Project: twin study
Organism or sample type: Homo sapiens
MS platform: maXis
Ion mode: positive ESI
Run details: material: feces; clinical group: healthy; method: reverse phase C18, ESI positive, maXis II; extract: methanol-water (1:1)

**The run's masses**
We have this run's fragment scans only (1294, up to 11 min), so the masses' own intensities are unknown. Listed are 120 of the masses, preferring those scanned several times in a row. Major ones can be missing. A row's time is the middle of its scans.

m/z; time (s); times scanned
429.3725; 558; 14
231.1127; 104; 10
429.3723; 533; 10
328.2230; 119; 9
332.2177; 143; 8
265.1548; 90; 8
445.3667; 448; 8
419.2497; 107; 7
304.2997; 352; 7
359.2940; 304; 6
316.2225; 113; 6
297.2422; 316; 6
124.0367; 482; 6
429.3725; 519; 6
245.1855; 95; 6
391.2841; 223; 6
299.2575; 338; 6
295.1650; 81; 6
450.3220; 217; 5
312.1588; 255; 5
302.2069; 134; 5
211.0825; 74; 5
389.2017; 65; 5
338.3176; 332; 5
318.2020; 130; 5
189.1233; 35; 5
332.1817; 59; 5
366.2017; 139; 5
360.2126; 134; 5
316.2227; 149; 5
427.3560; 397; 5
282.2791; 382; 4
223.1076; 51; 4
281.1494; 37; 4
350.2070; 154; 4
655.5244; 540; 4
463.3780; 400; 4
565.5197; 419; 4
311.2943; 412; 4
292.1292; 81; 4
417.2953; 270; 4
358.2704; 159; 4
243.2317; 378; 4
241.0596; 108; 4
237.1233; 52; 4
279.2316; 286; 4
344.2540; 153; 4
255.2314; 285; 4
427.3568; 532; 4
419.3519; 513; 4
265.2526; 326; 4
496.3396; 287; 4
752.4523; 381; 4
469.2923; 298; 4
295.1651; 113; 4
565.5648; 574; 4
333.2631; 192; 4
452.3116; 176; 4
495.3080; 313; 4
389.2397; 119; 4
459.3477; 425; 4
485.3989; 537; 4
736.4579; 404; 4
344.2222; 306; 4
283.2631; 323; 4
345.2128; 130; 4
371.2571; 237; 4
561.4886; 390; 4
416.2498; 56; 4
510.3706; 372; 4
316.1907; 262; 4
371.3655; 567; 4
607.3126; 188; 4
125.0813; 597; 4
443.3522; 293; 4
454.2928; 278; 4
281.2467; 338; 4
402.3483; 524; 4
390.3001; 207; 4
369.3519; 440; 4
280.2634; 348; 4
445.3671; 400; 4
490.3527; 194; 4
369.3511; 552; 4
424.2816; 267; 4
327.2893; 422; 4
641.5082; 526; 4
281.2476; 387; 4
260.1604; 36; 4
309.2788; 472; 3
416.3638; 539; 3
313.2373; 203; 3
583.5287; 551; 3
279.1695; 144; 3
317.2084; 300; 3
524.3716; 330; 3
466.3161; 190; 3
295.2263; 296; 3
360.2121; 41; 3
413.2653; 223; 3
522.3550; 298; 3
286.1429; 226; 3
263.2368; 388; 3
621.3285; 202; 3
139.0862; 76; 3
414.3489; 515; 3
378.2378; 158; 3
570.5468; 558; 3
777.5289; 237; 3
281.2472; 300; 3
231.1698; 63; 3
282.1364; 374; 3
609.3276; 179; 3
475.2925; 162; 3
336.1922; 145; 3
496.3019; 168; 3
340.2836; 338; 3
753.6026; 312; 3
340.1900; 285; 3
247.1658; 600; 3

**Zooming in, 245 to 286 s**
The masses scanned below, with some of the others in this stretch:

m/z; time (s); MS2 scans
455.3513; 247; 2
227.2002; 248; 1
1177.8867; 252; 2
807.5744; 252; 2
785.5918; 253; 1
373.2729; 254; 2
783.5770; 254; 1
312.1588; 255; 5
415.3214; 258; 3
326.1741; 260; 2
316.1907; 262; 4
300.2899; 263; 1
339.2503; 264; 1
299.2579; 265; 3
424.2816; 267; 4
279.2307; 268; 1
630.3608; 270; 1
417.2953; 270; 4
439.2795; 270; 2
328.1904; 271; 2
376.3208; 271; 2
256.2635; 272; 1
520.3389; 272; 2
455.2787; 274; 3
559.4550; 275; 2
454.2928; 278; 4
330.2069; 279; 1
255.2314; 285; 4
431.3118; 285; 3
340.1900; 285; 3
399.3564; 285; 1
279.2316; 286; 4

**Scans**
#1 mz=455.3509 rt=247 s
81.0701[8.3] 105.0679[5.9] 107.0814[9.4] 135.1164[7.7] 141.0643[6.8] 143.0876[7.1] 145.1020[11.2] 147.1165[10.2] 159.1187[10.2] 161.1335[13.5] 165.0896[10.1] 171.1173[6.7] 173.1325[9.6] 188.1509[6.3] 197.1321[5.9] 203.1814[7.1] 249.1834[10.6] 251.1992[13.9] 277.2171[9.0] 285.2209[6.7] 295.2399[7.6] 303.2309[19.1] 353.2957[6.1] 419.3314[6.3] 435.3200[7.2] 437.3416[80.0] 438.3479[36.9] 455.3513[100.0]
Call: Ion formula C30H47O3+; adduct and structure open. Confidence 0.99.
Fragment ions: 455.3513: C30H47O3+ precursor; 437.3416: C30H45O2+ (loss of H2O); 303.2309: C20H31O2+ (loss of C10H16O); 295.2399: C22H31+ (loss of C8H16O3); 285.2209: C20H29O+ (loss of C10H18O2); 251.1992: C16H27O2+; 249.1834: C16H25O2+; 197.1321: C15H17+; 173.1325: C13H17+; 165.0896: C10H13O2+; 147.1165: C11H15+; 135.1164: C10H15+; 81.0701: C6H9+

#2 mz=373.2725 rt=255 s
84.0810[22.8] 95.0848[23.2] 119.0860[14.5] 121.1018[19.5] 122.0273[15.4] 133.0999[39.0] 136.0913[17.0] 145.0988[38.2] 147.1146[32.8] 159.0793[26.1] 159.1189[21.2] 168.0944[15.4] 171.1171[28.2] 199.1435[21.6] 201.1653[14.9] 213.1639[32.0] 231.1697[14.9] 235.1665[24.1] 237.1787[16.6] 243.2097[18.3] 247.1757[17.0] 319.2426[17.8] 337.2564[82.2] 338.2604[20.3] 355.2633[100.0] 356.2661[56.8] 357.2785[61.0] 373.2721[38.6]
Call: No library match. No formula scored well. Small ions: 95.0848 C7H11+, 84.0810 C5H10N+.

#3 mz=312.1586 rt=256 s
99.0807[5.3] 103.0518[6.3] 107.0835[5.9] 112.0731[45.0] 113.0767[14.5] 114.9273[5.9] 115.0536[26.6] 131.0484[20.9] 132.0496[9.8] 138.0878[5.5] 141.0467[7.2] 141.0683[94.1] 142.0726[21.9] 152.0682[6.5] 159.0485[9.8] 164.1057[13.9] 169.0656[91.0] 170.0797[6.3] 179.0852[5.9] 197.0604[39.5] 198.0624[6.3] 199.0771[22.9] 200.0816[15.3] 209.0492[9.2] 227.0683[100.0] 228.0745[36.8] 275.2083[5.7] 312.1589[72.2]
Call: Ion formula C19H22NO3+; adduct and structure open. A better scan would help confirm this.

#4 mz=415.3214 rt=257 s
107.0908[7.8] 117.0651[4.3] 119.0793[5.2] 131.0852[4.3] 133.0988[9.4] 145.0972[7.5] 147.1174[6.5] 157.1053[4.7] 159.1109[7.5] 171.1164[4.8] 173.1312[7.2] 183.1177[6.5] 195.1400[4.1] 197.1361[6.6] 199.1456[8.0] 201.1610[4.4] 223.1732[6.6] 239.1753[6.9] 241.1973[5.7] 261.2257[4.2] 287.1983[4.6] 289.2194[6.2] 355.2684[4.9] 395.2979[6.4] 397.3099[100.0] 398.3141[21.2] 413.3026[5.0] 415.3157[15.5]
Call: Tentatively trihydroxycholestanoic acid, CC(CCCC(C)C1CCC2C3C(O)CC4CC(O)CCC4(C)C3CC(O)C12C)C(=O)O or a related isomer (C27H46O5, [M+H-2H2O]+). A better scan would help confirm this. Confidence 0.69.
Candidates for C27H46O5 [M+H-2H2O]+, with the chance of each: trihydroxycholestanoic acid, CC(CCCC(C)C1CCC2C3C(O)CC4CC(O)CCC4(C)C3CC(O)C12C)C(=O)O (0.22); 1beta,3alpha,7alpha-trihydroxy-5beta-cholestan-26-oic acid, CC(CCCC(C)C1CCC2C3C(O)CC4CC(O)CC(O)C4(C)C3CCC12C)C(=O)O (0.03); CCC1C(O)C2C(CC(O)C3(C)C(C(C)CC(C)C(=O)O)CCC23)C2(C)CCC(O)CC12 (0.03); other (0.72)
Fragment ions: 415.3157: C27H43O3+ precursor; 397.3099: C27H41O2+ (loss of H2O); 287.1983: C19H27O2+ (loss of C8H16O); 173.1312: C13H17+; 171.1164: C13H15+; 131.0852: C10H11+

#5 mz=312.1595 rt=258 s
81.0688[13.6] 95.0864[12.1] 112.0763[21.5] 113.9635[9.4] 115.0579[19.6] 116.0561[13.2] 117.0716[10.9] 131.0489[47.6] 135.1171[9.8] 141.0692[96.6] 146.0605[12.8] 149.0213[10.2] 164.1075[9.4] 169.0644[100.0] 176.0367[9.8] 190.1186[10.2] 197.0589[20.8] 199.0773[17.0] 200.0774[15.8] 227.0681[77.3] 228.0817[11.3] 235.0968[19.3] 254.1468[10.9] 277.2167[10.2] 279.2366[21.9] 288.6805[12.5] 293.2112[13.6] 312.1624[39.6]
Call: Ion formula C19H22NO3+; adduct and structure open.

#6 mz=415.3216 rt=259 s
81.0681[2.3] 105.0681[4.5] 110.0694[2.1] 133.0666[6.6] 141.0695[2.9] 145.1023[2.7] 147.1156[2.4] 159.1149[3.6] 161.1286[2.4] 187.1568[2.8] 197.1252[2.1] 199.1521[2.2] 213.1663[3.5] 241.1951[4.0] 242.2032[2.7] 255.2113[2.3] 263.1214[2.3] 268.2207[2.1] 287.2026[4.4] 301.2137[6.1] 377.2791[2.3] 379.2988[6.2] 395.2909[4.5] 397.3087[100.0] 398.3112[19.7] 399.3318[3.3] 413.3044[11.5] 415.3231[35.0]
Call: Ion C27H43O3+, likely [M+H]+ of C27H42O3; structure open. A better scan would help confirm this. Confidence 0.73.
Fragment ions: 415.3231: C27H43O3+ precursor; 397.3087: C27H41O2+ (loss of H2O); 379.2988: C27H39O+ (loss of 2 H2O)

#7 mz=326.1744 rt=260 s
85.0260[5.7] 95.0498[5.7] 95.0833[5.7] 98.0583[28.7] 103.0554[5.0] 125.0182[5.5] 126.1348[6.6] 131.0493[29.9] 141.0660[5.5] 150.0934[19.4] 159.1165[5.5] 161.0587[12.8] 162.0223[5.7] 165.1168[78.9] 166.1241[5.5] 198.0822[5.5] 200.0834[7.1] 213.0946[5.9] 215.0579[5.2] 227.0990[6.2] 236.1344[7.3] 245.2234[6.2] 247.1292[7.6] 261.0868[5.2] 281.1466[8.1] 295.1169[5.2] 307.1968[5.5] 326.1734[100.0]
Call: Best ion formula, uncertain: C20H24NO3+.

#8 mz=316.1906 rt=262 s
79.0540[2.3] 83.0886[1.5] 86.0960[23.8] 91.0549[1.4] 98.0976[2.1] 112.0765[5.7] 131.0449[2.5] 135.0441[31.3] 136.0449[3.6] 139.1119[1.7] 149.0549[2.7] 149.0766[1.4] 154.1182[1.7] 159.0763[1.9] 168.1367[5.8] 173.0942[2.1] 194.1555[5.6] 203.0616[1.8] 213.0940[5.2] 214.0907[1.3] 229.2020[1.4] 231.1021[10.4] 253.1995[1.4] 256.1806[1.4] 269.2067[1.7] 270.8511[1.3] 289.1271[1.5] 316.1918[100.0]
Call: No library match. No formula scored well. Small ions: 139.1119 C9H15O+, 86.0960 C5H12N+, 79.0540 C6H7+.

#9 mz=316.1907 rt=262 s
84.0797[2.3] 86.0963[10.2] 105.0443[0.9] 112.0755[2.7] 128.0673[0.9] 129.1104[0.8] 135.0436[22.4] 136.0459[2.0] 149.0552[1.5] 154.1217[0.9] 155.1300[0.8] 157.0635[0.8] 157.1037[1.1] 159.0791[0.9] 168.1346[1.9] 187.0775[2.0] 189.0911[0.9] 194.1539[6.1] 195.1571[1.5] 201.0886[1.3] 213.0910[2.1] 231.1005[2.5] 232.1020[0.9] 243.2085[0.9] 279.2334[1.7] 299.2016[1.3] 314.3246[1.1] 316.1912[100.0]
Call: Likely piperettine, O=C(CCCCC=Cc1ccc2c(c1)OCO2)N1CCCCC1 (C19H25NO3, [M+H]+). Confidence 0.76. Class: Benzodioxoles.
Candidates for C19H25NO3 [M+H]+, with the chance of each: piperettine, O=C(CCCCC=Cc1ccc2c(c1)OCO2)N1CCCCC1 (0.76); other (0.24)
Fragment ions: 316.1912: C19H26NO3+ precursor; 231.1005: C14H15O3+ (loss of C5H11N); 213.0910: C14H13O2+ (loss of C5H13NO); 194.1539: C12H20NO+ (loss of C7H6O2); 189.0911: C12H13O2+ (loss of C7H13NO); 159.0791: C11H11O+ (loss of C8H15NO2); 154.1217: C9H16NO+ (loss of C10H10O2); 135.0436: C8H7O2+ (loss of C11H19NO); 112.0755: C6H10NO+; 86.0963: C5H12N+; 84.0797: C5H10N+ tetrahydropyridinium (piperidine type)

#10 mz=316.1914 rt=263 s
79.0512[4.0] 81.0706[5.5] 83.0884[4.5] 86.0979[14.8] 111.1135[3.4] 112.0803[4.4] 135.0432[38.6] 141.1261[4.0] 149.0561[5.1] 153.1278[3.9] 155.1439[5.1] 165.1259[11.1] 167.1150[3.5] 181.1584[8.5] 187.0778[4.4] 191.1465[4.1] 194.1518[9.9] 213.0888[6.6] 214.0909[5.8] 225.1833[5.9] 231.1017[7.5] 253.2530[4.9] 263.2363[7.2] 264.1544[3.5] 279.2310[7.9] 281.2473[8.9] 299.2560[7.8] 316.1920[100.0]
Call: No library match. No formula scored well.

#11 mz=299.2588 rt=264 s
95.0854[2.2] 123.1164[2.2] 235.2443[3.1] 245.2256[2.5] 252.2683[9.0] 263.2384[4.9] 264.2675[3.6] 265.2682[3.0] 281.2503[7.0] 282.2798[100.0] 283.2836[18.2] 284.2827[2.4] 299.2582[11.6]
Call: Ion formula C18H35O3+; adduct and structure open. A better scan would help confirm this. Much of the strong signal is not assigned to this ion.

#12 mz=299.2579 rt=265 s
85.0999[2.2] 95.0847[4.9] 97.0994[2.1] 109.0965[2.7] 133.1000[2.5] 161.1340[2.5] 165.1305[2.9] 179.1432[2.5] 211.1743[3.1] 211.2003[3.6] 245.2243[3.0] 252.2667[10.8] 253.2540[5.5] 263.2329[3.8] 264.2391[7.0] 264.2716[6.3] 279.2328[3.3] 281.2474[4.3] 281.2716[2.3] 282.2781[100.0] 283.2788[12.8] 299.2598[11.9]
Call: Ion formula C18H35O3+; adduct and structure open. A better scan would help confirm this. Much of the strong signal is not assigned to this ion.

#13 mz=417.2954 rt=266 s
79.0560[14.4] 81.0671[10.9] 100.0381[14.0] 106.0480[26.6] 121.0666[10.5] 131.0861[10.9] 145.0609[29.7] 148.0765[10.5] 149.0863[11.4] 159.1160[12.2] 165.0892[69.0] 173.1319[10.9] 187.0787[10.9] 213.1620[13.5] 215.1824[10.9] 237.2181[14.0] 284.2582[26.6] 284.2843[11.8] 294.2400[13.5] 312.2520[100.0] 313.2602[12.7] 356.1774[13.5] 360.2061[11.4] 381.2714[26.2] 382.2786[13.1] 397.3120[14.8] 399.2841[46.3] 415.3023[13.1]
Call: Best ion formula, uncertain: C21H41N2O6+.

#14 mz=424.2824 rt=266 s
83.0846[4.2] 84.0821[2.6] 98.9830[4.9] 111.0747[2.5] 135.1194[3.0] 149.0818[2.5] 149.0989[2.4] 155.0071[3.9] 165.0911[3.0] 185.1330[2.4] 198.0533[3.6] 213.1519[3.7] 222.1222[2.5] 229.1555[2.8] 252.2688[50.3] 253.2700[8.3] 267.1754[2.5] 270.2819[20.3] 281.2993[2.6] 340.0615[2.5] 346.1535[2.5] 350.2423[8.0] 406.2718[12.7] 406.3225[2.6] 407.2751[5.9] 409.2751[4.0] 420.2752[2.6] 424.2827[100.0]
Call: Best ion formula, uncertain: C20H43NO6P+.

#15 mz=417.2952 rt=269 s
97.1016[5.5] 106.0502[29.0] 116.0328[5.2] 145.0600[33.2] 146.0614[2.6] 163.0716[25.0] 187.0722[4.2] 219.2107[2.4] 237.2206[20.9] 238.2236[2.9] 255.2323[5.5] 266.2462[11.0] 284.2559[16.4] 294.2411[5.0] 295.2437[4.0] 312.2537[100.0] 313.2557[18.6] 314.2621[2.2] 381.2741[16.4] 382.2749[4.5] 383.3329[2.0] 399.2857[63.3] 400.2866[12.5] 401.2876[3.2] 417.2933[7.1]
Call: Best ion formula, uncertain: C21H41N2O6+. A better scan would help confirm this.

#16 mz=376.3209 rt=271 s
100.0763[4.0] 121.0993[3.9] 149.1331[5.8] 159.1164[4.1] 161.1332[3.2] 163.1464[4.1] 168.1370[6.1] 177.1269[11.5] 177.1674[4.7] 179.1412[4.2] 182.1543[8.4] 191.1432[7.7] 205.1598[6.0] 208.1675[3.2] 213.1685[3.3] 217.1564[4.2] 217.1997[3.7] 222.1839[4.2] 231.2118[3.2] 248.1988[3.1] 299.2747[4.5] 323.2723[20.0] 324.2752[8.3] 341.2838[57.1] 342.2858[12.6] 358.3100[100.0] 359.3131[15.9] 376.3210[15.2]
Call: Tentatively CC(CCC(N)=O)C1CCC2C3CCC4CC(O)CCC4(C)C3CCC12C or a related isomer (C24H41NO2, [M+H]+). Confidence 0.52. Class: Steroids and steroid derivatives.
Candidates for C24H41NO2 [M+H]+, with the chance of each: CC(CCC(N)=O)C1CCC2C3CCC4CC(O)CCC4(C)C3CCC12C (0.36); CC(CCC(N)=O)C1CCC2C3C(O)CC4CCCCC4(C)C3CCC12C (0.17); other (0.47)
Fragment ions: 376.3210: C24H42NO2+ precursor; 358.3100: C24H40NO+ (loss of H2O); 341.2838: C24H37O+ (loss of H2O + NH3); 323.2723: C24H35+ (loss of 2 H2O + NH3); 222.1839: C14H24NO+ (loss of C10H18O); 191.1432: C13H19O+ (loss of C11H23NO); 177.1269: C12H17O+ (loss of C12H25NO); 168.1370: C10H18NO+; 159.1164: C12H15+

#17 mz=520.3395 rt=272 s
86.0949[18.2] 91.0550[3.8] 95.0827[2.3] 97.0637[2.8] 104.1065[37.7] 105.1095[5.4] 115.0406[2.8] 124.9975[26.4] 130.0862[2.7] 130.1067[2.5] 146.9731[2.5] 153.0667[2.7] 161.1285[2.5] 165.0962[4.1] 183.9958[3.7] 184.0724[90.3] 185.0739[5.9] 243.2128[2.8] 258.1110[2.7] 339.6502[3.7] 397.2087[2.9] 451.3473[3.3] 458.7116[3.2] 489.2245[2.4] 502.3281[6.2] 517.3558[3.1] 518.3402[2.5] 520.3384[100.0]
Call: [M+H]+ of LPC 18:2, C26H50NO7P (rule-based lipid annotation).
Fragment ions: 520.3384: C26H51NO7P+ precursor; 502.3281: C26H49NO6P+ (loss of H2O); 184.0724: C5H15NO4P+; 104.1065: C5H14NO+

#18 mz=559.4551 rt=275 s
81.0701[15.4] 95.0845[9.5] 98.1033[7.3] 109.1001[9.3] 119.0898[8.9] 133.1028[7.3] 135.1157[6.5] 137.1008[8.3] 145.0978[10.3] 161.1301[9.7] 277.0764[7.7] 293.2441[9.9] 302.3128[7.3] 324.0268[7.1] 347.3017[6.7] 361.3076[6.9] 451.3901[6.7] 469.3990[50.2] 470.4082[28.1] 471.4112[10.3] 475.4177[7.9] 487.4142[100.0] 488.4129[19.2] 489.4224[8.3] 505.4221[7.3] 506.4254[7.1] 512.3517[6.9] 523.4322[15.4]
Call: Best ion formula, uncertain: C32H63O7+. Confidence 0.53.
Fragment ions: 523.4322: C32H59O5+ (loss of 2 H2O); 505.4221: C32H57O4+ (loss of 3 H2O); 487.4142: C32H55O3+; 470.4082: C32H54O2+•; 135.1157: C10H15+; 109.1001: C8H13+; 95.0845: C7H11+; 81.0701: C6H9+

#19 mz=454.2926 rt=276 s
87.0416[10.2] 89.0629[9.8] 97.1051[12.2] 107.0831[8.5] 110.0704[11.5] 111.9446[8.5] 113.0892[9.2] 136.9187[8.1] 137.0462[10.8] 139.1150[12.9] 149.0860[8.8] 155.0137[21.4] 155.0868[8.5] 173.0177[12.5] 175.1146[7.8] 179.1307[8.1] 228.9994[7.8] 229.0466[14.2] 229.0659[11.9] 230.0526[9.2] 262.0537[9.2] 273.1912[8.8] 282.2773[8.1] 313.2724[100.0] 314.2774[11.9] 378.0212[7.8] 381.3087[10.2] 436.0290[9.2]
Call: Lipid: LPE 16:0 (C21H44NO7P, [M+H]+).
Fragment ions: 313.2724: C19H37O3+ (loss of C2H8NO4P); 282.2773: C18H36NO+ (loss of C3H9O6P); 229.0466: C6H14O7P+; 137.0462: C7H7NO2+•

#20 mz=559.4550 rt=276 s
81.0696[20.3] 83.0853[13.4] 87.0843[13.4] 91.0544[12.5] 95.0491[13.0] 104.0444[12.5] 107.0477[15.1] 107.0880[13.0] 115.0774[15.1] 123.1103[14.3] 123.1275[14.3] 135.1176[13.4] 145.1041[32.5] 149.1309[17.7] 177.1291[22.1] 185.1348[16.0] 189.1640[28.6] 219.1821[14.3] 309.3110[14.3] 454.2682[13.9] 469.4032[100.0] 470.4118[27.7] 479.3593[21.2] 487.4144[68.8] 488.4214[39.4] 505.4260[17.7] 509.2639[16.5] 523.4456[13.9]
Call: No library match. No formula scored well. Small ions: 95.0491 C6H7O+, 91.0544 C7H7+, 83.0853 C6H11+, 81.0696 C6H9+.

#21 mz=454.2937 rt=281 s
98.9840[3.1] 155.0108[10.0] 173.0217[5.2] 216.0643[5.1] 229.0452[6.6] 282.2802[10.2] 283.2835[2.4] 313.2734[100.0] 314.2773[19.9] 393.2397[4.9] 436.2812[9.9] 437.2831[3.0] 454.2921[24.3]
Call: [M+H]+ of LPE 16:0, C21H44NO7P (rule-based lipid annotation).
Fragment ions: 454.2921: C21H45NO7P+ precursor; 436.2812: C21H43NO6P+ (loss of H2O); 393.2397: C19H38O6P+ (loss of C2H7NO); 313.2734: C19H37O3+ (loss of C2H8NO4P); 155.0108: C3H8O5P+

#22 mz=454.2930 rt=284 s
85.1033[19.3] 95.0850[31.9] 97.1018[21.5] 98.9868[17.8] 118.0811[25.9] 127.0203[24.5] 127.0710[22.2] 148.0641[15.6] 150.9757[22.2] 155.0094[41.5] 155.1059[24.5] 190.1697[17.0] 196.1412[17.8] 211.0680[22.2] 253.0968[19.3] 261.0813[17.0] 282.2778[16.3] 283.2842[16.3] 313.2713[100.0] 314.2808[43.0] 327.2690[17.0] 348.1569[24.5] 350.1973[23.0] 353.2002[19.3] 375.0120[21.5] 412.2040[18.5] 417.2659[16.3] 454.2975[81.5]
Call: lysophosphatidylethanolamine; LPE 16:0; C21H44NO7P; [M+H]+.
Fragment ions: 313.2713: C19H37O3+ (loss of C2H8NO4P); 282.2778: C18H36NO+ (loss of C3H9O6P); 155.1059: C9H15O2+; 155.0094: C3H8O5P+; 95.0850: C7H11+

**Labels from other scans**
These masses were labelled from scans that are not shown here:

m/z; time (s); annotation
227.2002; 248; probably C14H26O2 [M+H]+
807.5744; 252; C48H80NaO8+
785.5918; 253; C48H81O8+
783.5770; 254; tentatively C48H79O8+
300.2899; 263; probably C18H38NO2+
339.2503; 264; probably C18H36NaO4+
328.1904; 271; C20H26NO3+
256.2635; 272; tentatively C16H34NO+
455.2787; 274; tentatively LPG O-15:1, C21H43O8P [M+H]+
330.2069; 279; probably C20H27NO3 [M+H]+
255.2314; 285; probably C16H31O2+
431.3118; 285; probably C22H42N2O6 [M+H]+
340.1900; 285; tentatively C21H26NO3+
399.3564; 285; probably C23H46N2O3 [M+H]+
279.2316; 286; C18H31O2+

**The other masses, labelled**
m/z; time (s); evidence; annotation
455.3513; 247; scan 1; C30H47O3+
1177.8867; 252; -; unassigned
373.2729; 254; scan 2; unassigned
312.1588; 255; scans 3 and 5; probably C19H22NO3+
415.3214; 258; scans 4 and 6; tentatively trihydroxycholestanoic acid or an isomer, C27H46O5 [M+H-2H2O]+
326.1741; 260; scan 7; tentatively C20H24NO3+
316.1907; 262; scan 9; likely piperettine, C19H25NO3 [M+H]+
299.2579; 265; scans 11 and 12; probably C18H35O3+ (the spectrum may be mixed)
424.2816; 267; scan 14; tentatively C20H43NO6P+
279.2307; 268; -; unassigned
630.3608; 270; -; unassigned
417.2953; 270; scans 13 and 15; tentatively C21H41N2O6+
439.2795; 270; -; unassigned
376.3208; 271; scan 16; tentatively CC(CCC(N)=O)C1CCC2C3CCC4CC(O)CCC4(C)C3CCC12C or an isomer, C24H41NO2 [M+H]+
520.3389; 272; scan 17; LPC 18:2, C26H50NO7P [M+H]+
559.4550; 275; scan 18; tentatively C32H63O7+
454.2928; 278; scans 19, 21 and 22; LPE 16:0, C21H44NO7P [M+H]+